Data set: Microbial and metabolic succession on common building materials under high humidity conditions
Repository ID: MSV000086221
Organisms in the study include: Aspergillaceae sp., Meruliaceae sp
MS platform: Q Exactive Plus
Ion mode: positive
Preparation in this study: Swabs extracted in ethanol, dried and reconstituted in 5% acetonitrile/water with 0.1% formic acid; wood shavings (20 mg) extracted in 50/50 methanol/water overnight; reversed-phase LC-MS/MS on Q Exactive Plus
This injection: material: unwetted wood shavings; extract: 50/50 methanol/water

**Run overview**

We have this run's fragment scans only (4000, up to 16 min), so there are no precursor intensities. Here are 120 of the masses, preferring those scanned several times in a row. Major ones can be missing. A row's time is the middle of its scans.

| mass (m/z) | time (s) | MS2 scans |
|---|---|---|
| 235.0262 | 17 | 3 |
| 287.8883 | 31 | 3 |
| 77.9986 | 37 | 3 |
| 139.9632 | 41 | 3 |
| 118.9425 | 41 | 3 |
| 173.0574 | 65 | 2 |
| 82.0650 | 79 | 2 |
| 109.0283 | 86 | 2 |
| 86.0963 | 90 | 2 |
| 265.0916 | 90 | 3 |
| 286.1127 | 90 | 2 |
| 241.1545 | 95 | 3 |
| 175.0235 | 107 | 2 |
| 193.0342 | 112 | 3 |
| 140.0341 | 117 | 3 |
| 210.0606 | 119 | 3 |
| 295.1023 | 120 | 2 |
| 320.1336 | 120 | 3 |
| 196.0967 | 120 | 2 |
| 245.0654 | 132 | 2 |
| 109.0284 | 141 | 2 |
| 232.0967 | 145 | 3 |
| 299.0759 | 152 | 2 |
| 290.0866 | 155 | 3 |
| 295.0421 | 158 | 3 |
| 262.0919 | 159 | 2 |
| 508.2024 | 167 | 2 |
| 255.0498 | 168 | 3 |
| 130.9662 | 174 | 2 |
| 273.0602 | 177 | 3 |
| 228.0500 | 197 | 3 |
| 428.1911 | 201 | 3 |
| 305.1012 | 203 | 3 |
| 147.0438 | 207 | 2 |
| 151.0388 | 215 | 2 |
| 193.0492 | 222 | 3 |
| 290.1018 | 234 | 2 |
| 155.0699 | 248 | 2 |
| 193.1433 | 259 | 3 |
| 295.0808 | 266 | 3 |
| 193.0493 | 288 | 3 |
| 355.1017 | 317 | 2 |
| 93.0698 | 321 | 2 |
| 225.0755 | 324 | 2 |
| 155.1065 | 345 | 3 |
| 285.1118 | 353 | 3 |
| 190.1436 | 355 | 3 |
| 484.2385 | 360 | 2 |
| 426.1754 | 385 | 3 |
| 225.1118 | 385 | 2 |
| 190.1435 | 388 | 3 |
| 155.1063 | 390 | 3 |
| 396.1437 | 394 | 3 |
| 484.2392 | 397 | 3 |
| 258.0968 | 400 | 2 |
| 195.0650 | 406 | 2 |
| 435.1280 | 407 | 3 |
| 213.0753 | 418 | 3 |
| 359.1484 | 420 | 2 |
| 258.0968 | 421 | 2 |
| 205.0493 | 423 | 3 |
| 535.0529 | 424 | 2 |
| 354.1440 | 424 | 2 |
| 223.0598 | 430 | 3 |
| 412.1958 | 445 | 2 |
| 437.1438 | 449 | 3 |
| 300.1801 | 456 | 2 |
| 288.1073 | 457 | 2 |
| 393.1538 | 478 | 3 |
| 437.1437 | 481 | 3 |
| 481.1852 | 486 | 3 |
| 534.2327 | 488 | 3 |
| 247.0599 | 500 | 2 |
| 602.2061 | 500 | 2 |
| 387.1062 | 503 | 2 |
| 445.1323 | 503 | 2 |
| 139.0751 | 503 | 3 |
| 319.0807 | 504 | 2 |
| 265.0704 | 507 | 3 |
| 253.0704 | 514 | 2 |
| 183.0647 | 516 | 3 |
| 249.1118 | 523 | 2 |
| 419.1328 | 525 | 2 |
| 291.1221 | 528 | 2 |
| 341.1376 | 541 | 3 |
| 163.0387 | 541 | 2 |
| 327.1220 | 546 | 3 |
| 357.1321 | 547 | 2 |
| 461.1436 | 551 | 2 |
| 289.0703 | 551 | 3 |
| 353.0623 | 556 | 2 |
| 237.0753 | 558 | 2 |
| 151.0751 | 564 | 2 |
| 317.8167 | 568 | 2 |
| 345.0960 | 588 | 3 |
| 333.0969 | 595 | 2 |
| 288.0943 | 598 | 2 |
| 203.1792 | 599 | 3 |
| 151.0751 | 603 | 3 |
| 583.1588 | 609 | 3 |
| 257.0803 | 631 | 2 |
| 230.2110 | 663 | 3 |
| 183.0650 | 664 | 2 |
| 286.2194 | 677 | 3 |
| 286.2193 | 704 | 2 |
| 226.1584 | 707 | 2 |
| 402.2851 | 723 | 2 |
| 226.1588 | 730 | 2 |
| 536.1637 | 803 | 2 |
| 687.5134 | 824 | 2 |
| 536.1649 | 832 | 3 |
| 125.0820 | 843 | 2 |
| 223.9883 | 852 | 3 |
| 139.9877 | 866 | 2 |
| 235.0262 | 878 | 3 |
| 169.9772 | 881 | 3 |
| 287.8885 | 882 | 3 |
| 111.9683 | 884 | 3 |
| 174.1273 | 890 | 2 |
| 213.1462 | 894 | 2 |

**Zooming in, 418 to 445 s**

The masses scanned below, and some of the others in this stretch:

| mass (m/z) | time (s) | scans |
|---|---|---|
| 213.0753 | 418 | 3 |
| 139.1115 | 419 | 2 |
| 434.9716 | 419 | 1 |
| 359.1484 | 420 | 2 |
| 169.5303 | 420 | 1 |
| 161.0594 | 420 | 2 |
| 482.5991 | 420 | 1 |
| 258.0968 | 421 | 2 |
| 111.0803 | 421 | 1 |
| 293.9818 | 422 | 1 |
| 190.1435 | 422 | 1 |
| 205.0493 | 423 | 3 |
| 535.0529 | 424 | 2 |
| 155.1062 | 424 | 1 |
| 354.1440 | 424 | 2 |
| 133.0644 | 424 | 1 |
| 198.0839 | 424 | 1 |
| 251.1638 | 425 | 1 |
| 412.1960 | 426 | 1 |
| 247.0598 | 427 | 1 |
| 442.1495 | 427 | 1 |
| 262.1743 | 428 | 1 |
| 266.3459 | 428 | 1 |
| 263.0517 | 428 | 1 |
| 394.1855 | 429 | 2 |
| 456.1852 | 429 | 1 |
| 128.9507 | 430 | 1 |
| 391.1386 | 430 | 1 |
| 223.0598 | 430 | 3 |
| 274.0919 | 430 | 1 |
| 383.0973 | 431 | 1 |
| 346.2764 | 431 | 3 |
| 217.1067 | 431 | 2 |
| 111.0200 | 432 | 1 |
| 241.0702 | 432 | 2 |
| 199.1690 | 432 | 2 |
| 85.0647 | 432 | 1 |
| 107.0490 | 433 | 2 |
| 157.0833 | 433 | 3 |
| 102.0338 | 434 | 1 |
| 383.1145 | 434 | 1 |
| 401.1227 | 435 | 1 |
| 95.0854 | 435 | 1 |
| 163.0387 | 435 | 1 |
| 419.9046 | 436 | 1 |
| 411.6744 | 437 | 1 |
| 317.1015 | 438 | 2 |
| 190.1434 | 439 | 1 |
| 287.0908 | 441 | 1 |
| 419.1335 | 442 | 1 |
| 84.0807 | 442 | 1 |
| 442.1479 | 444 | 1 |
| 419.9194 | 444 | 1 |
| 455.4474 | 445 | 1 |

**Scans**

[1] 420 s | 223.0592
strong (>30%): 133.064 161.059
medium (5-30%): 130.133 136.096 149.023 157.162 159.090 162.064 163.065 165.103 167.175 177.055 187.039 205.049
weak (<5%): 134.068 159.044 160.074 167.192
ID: Ion C11H11O5+, likely [M+H]+ of C11H10O5; structure open.
Annotated peaks: 205.049: C11H9O4+ (loss of H2O); 187.039: C11H7O3+ (loss of 2 H2O); 177.055: C10H9O3+ (loss of CH2O2); 161.059: C10H9O2+ (loss of CH2O3); 159.044: C10H7O2+ (loss of CH2O2 + H2O); 149.023: C8H5O3+ (loss of C3H6O2); 133.064: C9H9O+ (loss of C2H2O4)

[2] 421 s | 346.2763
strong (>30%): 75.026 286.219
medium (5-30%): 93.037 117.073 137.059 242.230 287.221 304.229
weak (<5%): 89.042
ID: Mass differences fit C3H6 to 304.229. Candidate ion formulas, none certain: C19H40NO2S+, score 0.37. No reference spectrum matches.

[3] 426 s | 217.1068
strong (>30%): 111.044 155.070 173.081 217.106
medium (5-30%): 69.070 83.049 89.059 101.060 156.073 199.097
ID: Ion formula C10H17O5+; adduct and structure open.
Annotated peaks: 217.106: C10H17O5+ (precursor); 199.097: C10H15O4+ (loss of H2O); 173.081: C8H13O4+ (loss of C2H4O); 155.070: C8H11O3+ (loss of C2H6O2); 111.044: C6H7O2+ (loss of C4H10O3); 101.060: C5H9O2+ (loss of C5H8O3); 89.059: C4H9O2+ (loss of C6H8O3); 83.049: C5H7O+ (loss of C5H10O4); 69.070: C5H9+ (loss of C5H8O5)

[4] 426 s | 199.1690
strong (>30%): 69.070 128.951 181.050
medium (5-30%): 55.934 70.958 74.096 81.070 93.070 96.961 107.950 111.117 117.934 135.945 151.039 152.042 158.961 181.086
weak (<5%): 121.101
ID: Ion C12H23O2+, likely [M+H]+ of C12H22O2; structure open. Much of the strong signal is not assigned to this ion.

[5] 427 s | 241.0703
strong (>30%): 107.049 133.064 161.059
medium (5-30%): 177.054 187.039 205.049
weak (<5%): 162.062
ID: [M+H]+ of C11H12O6; best candidate, uncertain: Eucomic acid, O=C(O)CC(O)(Cc1ccc(O)cc1)C(=O)O.
Annotated peaks: 205.049: C11H9O4+ (loss of 2 H2O); 187.039: C11H7O3+ (loss of 3 H2O); 177.054: C10H9O3+ (loss of CH2O2 + H2O); 161.059: C10H9O2+ (loss of CH4O4); 133.064: C9H9O+ (loss of C2H4O5); 107.049: C7H7O+ (loss of C4H6O5)
Possible structures for C11H12O6 [M+H]+ (probability): 62% Eucomic acid, O=C(O)CC(O)(Cc1ccc(O)cc1)C(=O)O; 4% 2-hydroxy-2-[2-(4-hydroxyphenyl)ethyl]propanedioic acid, O=C(O)C(O)(CCc1ccc(O)cc1)C(=O)O; 3% O=C(O)C(Cc1ccc(O)c(CO)c1)C(=O)O; 31% none of these

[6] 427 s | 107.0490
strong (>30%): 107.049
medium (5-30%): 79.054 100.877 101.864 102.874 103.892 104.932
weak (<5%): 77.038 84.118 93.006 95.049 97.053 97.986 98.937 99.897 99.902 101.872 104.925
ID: Best ion formula, uncertain: C7H7O+. May be an in-source fragment.

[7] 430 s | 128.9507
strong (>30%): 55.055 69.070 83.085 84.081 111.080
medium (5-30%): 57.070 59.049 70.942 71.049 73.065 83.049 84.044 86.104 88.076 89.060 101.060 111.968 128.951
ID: No confident formula. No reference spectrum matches.

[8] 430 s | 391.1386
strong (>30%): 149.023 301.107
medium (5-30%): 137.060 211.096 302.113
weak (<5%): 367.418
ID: Best ion formula, uncertain: C20H23O8+.
Annotated peaks: 301.107: C17H17O5+ (loss of C3H6O3); 211.096: C11H15O4+ (loss of C9H8O4); 149.023: C8H5O3+; 137.060: C8H9O2+

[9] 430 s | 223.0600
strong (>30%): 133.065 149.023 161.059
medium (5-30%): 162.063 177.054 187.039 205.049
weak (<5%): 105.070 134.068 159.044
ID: Ion C11H11O5+, likely [M+H]+ of C11H10O5; structure open.
Annotated peaks: 205.049: C11H9O4+ (loss of H2O); 187.039: C11H7O3+ (loss of 2 H2O); 177.054: C10H9O3+ (loss of CH2O2); 161.059: C10H9O2+ (loss of CH2O3); 159.044: C10H7O2+ (loss of CH2O2 + H2O); 149.023: C8H5O3+ (loss of C3H6O2); 133.065: C9H9O+ (loss of C2H2O4); 105.070: C8H9+ (loss of C3H2O5)
Possible structures for C11H10O5 [M+H]+ (probability): 28% 2-Succinylbenzoate, O=C(O)CCC(=O)c1ccccc1C(=O)O; 72% none of these

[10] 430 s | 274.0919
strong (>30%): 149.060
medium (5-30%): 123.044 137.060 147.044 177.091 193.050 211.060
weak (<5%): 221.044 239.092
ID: Ion C11H16NO7+, likely [M+NH4]+ of C11H12O7; structure open.
Annotated peaks: 221.044: C11H9O5+ (loss of 2 H2O + NH3); 211.060: C10H11O5+ (loss of CH5NO2); 193.050: C10H9O4+; 149.060: C9H9O2+ (loss of C2H7NO5); 147.044: C9H7O2+; 137.060: C8H9O2+ (loss of C3H7NO5); 123.044: C7H7O2+ (loss of C4H9NO5)

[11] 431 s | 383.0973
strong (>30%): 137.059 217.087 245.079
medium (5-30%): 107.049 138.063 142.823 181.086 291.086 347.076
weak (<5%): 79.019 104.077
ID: C17H19O10+ fits the precursor's mass; [M+H]+ of C17H18O10. Structure not assigned.
Annotated peaks: 347.076: C17H15O8+ (loss of 2 H2O); 291.086: C15H15O6+ (loss of C2H4O4); 245.079: C14H13O4+ (loss of C3H6O6); 217.087: C13H13O3+ (loss of C4H6O7); 181.086: C10H13O3+; 137.059: C8H9O2+; 107.049: C7H7O+

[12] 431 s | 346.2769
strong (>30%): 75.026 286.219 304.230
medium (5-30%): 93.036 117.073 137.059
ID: Mass differences fit C3H6 to 304.230. Candidate ion formulas, none certain: C19H40NO2S+, score 0.68. The first would be C19H39NO2S as [M+H]+. Under C19H40NO2S+: fragments: 304.230 C16H34NO2S+, 286.219 C16H32NOS+, 117.073 C6H13S+, 93.036 C3H9OS+, 75.026 C3H7S+. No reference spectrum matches.

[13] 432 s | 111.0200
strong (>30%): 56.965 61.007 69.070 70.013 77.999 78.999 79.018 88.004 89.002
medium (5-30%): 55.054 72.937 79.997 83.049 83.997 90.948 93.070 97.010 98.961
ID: No confident formula. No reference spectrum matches.

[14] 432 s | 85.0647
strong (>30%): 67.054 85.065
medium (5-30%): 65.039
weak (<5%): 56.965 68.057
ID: Ion C5H9O+, likely [M+H]+ of C5H8O; structure open.
Annotated peaks: 85.065: C5H9O+ (precursor); 67.054: C5H7+ (loss of H2O)
Possible structures for C5H8O [M+H]+ (probability): 42% Cyclopentanone, O=C1CCCC1; 58% none of these

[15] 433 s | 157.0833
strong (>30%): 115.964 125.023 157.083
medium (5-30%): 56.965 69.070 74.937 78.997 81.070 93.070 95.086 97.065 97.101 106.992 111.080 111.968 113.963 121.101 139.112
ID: Ion formula C6H14NaO3+; adduct and structure open. Another ion of the same compound would help confirm this. Much of the strong signal is not assigned to this ion.

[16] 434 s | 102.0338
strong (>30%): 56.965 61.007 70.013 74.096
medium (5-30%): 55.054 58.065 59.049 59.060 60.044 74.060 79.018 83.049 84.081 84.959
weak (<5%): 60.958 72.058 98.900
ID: No confident formula. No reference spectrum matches.

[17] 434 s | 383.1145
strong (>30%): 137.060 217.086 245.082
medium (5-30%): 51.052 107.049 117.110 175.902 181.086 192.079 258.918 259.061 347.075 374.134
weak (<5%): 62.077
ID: By mass alone: 107.049 C7H7O+. No confident formula. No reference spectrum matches.

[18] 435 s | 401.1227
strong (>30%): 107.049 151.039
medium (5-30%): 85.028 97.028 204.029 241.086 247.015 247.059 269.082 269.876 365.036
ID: Best ion formula, uncertain: C21H21O8+.
Annotated peaks: 247.059: C13H11O5+ (loss of C8H10O3); 241.086: C15H13O3+ (loss of C6H8O5); 151.039: C8H7O3+; 107.049: C7H7O+; 97.028: C5H5O2+; 85.028: C4H5O2+

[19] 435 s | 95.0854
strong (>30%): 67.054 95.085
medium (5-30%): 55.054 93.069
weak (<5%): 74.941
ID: Ion formula C7H11+; adduct and structure open.
Annotated peaks: 95.085: C7H11+ (precursor); 67.054: C5H7+ (loss of C2H4); 55.054: C4H7+ (loss of C3H4)

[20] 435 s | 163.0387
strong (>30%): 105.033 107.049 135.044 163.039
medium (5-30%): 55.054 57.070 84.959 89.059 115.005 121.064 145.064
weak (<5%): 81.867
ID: Ion formula C9H7O3+; adduct and structure open. May be an in-source fragment.
Annotated peaks: 163.039: C9H7O3+ (precursor); 135.044: C8H7O2+ (loss of CO); 107.049: C7H7O+ (loss of C2O2); 105.033: C7H5O+ (loss of C2H2O2)

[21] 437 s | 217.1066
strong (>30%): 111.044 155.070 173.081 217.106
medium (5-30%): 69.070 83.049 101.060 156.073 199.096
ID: [M+H]+ of C10H16O5; best candidate, uncertain: Lactone G (AA-DEG), O=C1CCCCC(=O)OCCOCCO1.
Annotated peaks: 217.106: C10H17O5+ (precursor); 199.096: C10H15O4+ (loss of H2O); 173.081: C8H13O4+ (loss of C2H4O); 155.070: C8H11O3+ (loss of C2H6O2); 111.044: C6H7O2+ (loss of C4H10O3); 101.060: C5H9O2+ (loss of C5H8O3); 83.049: C5H7O+ (loss of C5H10O4); 69.070: C5H9+ (loss of C5H8O5)
Possible structures for C10H16O5 [M+H]+ (probability): 62% Lactone G (AA-DEG), O=C1CCCCC(=O)OCCOCCO1; 38% none of these

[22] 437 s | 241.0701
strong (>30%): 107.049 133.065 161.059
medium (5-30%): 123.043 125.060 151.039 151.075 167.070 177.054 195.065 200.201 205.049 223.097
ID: [M+H]+ of C11H12O6; best candidate, uncertain: Eucomic acid, O=C(O)CC(O)(Cc1ccc(O)cc1)C(=O)O.
Annotated peaks: 205.049: C11H9O4+ (loss of 2 H2O); 195.065: C10H11O4+ (loss of CH2O2); 177.054: C10H9O3+ (loss of CH2O2 + H2O); 167.070: C9H11O3+ (loss of C2H2O3); 161.059: C10H9O2+ (loss of CH4O4); 151.075: C9H11O2+ (loss of C2H2O4); 151.039: C8H7O3+ (loss of C3H6O3); 133.065: C9H9O+ (loss of C2H4O5); 125.060: C7H9O2+ (loss of C4H4O4); 123.043: C7H7O2+ (loss of C4H6O4); 107.049: C7H7O+ (loss of C4H6O5)
Possible structures for C11H12O6 [M+H]+ (probability): 59% Eucomic acid, O=C(O)CC(O)(Cc1ccc(O)cc1)C(=O)O; 4% 2-hydroxy-2-[2-(4-hydroxyphenyl)ethyl]propanedioic acid, O=C(O)C(O)(CCc1ccc(O)cc1)C(=O)O; 3% O=C(O)C(Cc1ccc(O)c(CO)c1)C(=O)O; 34% none of these

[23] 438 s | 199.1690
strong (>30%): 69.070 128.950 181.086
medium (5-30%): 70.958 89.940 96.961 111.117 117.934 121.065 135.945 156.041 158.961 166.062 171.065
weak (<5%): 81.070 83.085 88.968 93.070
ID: Ion C12H23O2+, likely [M+H]+ of C12H22O2; structure open. Much of the strong signal is not assigned to this ion.

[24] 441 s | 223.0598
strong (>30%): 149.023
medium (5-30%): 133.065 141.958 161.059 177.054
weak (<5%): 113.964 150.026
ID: Ion C11H11O5+, likely [M+H]+ of C11H10O5; structure open.
Annotated peaks: 177.054: C10H9O3+ (loss of CH2O2); 161.059: C10H9O2+ (loss of CH2O3); 149.023: C8H5O3+ (loss of C3H6O2); 133.065: C9H9O+ (loss of C2H2O4)
Possible structures for C11H10O5 [M+H]+ (probability): 28% 2-Succinylbenzoate, O=C(O)CCC(=O)c1ccccc1C(=O)O; 72% none of these

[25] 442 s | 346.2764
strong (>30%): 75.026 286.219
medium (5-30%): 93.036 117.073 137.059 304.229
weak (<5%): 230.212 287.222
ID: Mass differences fit C3H6 to 304.229. Candidate ion formulas, none certain: C19H40NO2S+, score 0.78. The first would be C19H39NO2S as [M+H]+. Under C19H40NO2S+: fragments: 304.229 C16H34NO2S+, 286.219 C16H32NOS+, 230.212 C13H28NO2+, 117.073 C6H13S+, 93.036 C3H9OS+, 75.026 C3H7S+. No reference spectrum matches.

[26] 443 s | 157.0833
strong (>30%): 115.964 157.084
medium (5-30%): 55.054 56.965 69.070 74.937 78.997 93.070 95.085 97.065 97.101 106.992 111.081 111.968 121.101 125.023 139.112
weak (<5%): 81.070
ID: Best ion formula, uncertain: C6H14NaO3+. A better scan would help confirm this. Much of the strong signal is not assigned to this ion.

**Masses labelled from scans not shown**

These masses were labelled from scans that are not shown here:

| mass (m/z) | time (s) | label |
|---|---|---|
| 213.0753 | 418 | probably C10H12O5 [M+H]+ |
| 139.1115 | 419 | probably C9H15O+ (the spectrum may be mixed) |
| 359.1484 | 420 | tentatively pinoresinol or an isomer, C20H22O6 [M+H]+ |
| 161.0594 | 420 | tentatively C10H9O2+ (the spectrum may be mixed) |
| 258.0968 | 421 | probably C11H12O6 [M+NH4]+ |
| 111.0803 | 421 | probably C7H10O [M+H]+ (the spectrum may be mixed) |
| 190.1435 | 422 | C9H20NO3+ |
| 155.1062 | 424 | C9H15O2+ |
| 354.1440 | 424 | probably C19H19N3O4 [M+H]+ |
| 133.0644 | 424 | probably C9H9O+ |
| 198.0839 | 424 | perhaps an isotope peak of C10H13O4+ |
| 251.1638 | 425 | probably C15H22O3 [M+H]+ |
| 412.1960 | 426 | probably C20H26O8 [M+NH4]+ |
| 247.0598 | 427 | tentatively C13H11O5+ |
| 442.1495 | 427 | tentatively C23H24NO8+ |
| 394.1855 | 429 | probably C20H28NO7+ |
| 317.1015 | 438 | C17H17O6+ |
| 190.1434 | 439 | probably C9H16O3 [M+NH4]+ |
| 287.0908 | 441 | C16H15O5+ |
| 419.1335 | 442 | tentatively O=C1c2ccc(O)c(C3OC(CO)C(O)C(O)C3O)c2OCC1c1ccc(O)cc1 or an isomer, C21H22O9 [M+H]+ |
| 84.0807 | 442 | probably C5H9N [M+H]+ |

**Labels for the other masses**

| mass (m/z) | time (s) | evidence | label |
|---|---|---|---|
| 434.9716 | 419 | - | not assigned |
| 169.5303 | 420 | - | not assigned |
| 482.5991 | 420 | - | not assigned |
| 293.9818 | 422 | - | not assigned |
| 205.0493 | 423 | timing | probably [M+H-2H2O]+ of the molecule that gives 258.0968 (C11H12O6) |
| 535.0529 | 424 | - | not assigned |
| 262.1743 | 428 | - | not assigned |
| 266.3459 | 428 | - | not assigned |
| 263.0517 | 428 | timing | probably [M+Na]+ of the molecule that gives 241.0702 (tentatively Eucomic acid) |
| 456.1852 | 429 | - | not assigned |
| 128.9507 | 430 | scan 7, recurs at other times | not assigned (perhaps background, or a peak's tail) |
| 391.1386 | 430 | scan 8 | tentatively C20H23O8+ |
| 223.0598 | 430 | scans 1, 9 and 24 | probably C11H10O5 [M+H]+ |
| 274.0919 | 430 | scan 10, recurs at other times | probably C11H12O7 [M+NH4]+ (perhaps background, or a peak's tail) |
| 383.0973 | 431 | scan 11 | probably C17H18O10 [M+H]+ |
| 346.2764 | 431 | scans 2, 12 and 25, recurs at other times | not assigned (perhaps background, or a peak's tail) |
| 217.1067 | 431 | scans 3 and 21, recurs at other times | tentatively Lactone G (AA-DEG), C10H16O5 [M+H]+, usually a lab contaminant (perhaps background, or a peak's tail) |
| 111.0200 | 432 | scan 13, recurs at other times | not assigned (perhaps background, or a peak's tail) |
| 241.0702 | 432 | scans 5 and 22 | tentatively Eucomic acid, C11H12O6 [M+H]+ |
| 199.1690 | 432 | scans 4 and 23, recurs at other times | probably C12H22O2 [M+H]+ (the spectrum may be mixed) (perhaps background, or a peak's tail) |
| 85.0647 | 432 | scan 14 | probably C5H8O [M+H]+ |
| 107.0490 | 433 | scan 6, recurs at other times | tentatively C7H7O+ (perhaps background, or a peak's tail) |
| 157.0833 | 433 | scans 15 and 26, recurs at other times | probably C6H14NaO3+ (the spectrum may be mixed) (perhaps background, or a peak's tail) |
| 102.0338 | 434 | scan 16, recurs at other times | not assigned (perhaps background, or a peak's tail) |
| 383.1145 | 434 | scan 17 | not assigned |
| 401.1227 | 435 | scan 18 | tentatively C21H21O8+ |
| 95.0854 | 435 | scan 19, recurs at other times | C7H11+ (perhaps background, or a peak's tail) |
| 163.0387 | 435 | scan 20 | C9H7O3+ |
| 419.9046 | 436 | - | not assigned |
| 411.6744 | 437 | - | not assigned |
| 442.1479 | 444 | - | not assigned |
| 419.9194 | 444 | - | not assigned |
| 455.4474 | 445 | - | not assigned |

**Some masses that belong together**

- At 421 s, 2 masses probably come from one molecule, C11H12O6: 258.0968 [M+NH4]+ and 205.0493 [M+H-2H2O]+.
- At 432 s, 2 masses probably come from one molecule, tentatively Eucomic acid (C11H12O6): 241.0702 [M+H]+ and 263.0517 [M+Na]+.